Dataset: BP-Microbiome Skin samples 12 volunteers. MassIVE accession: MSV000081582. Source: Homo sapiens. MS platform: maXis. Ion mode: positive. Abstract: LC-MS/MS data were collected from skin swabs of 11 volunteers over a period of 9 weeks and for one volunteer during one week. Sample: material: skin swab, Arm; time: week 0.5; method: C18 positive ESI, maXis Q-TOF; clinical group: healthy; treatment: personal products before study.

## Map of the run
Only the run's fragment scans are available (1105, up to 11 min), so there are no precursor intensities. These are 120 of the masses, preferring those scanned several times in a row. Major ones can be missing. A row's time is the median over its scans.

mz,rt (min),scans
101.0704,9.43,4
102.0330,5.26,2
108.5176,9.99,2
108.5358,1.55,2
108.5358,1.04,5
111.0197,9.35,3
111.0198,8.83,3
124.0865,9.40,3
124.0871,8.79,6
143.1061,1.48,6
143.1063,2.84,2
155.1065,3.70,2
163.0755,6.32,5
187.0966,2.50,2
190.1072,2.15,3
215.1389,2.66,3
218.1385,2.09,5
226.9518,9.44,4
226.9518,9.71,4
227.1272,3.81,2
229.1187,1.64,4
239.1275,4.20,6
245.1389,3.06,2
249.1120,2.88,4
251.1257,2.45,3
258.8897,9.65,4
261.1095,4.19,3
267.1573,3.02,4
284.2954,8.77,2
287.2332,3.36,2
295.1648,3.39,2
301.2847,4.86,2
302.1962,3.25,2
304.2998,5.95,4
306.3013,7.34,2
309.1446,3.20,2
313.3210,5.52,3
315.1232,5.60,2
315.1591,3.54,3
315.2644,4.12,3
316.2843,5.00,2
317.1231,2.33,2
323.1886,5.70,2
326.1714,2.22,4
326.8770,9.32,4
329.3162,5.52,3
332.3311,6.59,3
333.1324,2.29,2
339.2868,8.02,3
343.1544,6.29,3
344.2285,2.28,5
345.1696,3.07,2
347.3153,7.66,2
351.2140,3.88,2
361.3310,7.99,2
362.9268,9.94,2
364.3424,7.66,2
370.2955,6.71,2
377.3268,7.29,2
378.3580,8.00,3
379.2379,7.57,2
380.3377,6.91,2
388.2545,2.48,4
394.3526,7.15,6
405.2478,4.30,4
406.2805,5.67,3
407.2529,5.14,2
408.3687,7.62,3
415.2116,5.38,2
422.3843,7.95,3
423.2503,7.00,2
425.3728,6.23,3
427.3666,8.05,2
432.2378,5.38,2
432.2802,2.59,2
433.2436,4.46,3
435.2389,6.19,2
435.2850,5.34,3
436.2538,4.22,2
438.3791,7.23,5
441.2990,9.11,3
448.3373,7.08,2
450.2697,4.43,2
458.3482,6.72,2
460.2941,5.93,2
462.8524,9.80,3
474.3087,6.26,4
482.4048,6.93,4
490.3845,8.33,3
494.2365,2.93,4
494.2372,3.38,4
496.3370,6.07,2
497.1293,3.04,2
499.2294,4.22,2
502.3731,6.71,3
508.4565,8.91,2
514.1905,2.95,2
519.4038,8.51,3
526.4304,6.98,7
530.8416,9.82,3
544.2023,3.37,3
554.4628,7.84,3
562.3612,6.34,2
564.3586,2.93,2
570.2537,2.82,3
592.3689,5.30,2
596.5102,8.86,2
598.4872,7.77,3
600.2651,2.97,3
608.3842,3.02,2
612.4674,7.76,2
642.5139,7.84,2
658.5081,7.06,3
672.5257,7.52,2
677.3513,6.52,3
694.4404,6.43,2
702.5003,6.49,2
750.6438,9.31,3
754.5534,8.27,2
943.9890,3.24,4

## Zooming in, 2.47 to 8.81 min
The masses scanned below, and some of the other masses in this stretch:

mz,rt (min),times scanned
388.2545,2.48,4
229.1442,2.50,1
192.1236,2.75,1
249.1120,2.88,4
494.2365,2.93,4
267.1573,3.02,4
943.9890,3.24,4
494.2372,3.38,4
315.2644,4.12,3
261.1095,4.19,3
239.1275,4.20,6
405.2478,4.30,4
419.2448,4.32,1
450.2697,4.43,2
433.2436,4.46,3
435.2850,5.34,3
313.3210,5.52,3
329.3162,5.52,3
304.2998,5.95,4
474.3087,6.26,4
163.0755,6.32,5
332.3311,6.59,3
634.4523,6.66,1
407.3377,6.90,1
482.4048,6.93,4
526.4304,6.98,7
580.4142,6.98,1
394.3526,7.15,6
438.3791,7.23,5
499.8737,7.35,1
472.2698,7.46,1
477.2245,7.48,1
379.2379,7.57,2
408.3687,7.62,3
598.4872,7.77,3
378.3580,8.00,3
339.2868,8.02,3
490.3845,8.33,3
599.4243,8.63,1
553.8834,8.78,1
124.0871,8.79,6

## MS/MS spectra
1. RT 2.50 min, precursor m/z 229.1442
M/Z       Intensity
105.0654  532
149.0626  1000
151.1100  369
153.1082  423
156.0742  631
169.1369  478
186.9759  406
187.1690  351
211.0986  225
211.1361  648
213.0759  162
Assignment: Tentative composition C12H21O4+. A better scan would help confirm this. Some main peaks are unassigned, so the spectrum may be mixed.

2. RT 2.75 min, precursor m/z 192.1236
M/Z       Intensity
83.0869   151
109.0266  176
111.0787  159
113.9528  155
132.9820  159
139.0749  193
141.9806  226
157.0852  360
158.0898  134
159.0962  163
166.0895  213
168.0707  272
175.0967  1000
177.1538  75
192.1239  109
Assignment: Composition C8H18NO4+; not identified further.
Peak assignments: 83.0869: C6H11+; 139.0749: C8H11O2+; 157.0852: C8H13O3+; 175.0967: C8H15O4+; 192.1239: precursor

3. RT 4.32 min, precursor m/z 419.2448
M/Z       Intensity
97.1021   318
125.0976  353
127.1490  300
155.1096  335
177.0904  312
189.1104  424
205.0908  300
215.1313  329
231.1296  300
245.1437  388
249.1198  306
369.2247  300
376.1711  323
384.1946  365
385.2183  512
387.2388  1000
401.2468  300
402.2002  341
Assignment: By mass alone: 127.1490 C9H19+, 97.1021 C7H13+.

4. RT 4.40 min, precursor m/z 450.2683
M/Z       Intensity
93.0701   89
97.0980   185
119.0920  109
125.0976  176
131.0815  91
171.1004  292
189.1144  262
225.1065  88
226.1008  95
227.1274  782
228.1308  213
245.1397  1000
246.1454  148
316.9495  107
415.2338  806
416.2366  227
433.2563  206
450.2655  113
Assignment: Composition C21H40NO9+; not identified further. Likely class: Glycerolipids.
Peak assignments: 93.0701: C7H9+; 171.1004: C9H15O3+; 227.1274: C12H19O4+; 245.1397: C12H21O5+; 415.2338: C21H35O8+; 450.2655: precursor

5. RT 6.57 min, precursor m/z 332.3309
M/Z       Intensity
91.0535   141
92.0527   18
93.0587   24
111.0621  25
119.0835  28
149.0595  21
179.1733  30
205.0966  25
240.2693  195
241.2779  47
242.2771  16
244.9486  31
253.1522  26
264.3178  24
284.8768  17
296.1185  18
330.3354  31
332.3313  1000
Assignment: Benzyl-dimethyl-tetradecylammonium, CCCCCCCCCCCCCC[N+](C)(C)Cc1ccccc1 or a close isomer (C23H42N, [M]+). Likely class: Benzene and substituted derivatives.
Peak assignments: 91.0535: C7H7+; 240.2693: C16H34N+; 332.3313: precursor
Structure candidates, most likely first: Benzyl-dimethyl-tetradecylammonium, CCCCCCCCCCCCCC[N+](C)(C)Cc1ccccc1 as [M]+: 0.44; N-benzylhexadecan-1-amine, CCCCCCCCCCCCCCCCNCc1ccccc1 as [M+H]+: 0.05; Piptamine(antibiotic), CCCCCCCCCCCCCCCN(C)Cc1ccccc1 as [M+H]+: 0.05; other: 0.46

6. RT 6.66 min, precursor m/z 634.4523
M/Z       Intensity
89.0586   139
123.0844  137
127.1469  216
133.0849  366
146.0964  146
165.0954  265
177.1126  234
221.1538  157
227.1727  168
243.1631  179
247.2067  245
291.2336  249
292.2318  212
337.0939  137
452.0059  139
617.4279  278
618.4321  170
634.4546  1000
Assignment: Composition C33H64NO10+; not identified further.
Peak assignments: 89.0586: C4H9O2+; 127.1469: C9H19+; 133.0849: C6H13O3+; 177.1126: C8H17O4+; 221.1538: C14H21O2+; 247.2067: C17H27O+; 291.2336: C19H31O2+; 617.4279: C33H61O10+; 634.4546: precursor

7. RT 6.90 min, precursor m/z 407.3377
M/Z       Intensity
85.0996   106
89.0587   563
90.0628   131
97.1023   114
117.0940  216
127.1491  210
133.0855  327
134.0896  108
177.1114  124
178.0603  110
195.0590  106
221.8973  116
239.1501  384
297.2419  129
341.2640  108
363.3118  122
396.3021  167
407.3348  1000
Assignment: Composition C22H47O6+; not identified further. Likely class: Organooxygen compounds. Possibly formed in the source.
Peak assignments: 85.0996: C6H13+; 97.1023: C7H13+; 127.1491: C9H19+; 239.1501: C10H23O6+; 363.3118: C20H43O5+; 407.3348: precursor

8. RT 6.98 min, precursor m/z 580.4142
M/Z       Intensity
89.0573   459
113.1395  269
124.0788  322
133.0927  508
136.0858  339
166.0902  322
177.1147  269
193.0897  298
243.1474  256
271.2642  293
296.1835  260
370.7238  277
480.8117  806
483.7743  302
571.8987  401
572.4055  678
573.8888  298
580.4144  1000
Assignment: Unknown.

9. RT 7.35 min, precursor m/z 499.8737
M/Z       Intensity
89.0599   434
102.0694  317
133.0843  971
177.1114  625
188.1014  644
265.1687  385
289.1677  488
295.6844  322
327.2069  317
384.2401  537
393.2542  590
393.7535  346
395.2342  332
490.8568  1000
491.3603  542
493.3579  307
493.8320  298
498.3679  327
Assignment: By mass alone: 89.0599 C4H9O2+. Possible markers: 89.0599 (polyethylene glycol unit).

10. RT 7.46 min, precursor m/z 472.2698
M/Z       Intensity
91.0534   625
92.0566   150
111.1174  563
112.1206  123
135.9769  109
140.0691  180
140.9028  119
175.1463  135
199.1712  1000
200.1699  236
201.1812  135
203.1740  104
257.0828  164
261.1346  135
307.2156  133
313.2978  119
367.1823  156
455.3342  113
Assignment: Tentative composition C27H38NO6+.

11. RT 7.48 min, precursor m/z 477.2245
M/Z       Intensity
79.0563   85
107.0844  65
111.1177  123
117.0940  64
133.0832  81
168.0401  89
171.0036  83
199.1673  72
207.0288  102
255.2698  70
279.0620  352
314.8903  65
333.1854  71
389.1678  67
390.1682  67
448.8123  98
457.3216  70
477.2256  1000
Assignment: Tentative composition C27H34NaO6+. Another ion of the same compound would help confirm this.

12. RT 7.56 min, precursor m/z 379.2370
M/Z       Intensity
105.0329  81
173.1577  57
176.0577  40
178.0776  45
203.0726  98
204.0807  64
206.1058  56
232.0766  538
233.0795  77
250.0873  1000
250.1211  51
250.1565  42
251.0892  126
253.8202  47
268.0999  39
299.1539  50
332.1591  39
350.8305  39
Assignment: Tentative: Octocrylene (C24H27NO2, [M+NH4]+), CCCCC(CC)COC(=O)C(C#N)=C(c1ccccc1)c1ccccc1, or a close isomer. (Benzenoids / Benzene and substituted derivatives).
Peak assignments: 105.0329: C7H5O+; 204.0807: C15H10N+; 250.0873: C16H12NO2+

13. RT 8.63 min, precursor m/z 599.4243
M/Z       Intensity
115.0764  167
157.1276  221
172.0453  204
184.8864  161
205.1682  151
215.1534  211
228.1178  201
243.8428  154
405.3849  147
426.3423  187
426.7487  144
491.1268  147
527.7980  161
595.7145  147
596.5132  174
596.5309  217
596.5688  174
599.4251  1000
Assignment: Tentative composition C35H60NaO6+. Another ion of the same compound would help confirm this. Some main peaks are unassigned, so the spectrum may be mixed.

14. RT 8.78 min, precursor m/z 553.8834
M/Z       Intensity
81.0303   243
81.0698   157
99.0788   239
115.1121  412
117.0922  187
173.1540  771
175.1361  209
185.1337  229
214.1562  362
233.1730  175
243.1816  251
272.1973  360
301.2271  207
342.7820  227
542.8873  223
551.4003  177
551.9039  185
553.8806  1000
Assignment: By mass alone: 117.0922 C6H13O2+, 81.0698 C6H9+.

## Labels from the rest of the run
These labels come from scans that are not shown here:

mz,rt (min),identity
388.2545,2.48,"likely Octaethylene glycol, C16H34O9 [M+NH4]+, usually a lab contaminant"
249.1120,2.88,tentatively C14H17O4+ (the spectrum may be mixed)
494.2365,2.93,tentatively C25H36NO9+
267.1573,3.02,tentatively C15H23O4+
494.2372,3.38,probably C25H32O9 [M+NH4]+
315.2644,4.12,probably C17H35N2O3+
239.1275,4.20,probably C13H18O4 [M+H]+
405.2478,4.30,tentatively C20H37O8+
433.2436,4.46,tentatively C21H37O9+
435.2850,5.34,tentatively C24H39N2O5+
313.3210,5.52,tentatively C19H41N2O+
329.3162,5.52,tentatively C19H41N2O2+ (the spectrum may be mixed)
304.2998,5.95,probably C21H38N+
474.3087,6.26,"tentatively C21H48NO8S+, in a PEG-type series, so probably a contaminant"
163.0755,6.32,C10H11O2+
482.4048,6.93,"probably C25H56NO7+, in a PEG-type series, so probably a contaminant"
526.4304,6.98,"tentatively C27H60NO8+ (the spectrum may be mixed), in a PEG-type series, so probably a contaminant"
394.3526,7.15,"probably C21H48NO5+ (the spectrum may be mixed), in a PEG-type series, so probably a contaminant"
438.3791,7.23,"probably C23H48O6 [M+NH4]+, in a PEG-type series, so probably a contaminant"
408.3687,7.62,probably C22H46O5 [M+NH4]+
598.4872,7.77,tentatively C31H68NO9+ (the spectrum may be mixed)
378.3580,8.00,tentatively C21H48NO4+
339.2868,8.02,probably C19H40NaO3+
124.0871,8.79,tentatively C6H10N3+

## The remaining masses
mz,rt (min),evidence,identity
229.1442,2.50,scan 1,tentatively C12H21O4+ (the spectrum may be mixed)
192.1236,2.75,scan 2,C8H18NO4+
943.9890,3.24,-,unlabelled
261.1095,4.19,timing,probably [M+Na]+ of the molecule that gives 239.1275 (C13H18O4)
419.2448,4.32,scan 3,unlabelled
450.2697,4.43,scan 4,C21H40NO9+
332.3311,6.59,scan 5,"Benzyl-dimethyl-tetradecylammonium or an isomer, C23H42N [M]+, usually a lab contaminant"
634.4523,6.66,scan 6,"C33H64NO10+, in a PEG-type series, so probably a contaminant"
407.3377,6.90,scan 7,"C22H47O6+, in a PEG-type series, so probably a contaminant"
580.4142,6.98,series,"probably an ethoxylated polymer, in a series with steps of C2H4O"
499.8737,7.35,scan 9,unlabelled
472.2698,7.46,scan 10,tentatively C27H38NO6+
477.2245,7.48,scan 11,tentatively C27H34NaO6+
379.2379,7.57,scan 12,"tentatively Octocrylene or an isomer, C24H27NO2 [M+NH4]+, usually a lab contaminant"
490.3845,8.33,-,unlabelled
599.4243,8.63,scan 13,tentatively C35H60NaO6+ (the spectrum may be mixed)
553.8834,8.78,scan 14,unlabelled

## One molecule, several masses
- At 4.20 min, 2 masses probably come from one molecule, C13H18O4: 239.1275 [M+H]+ and 261.1095 [M+Na]+.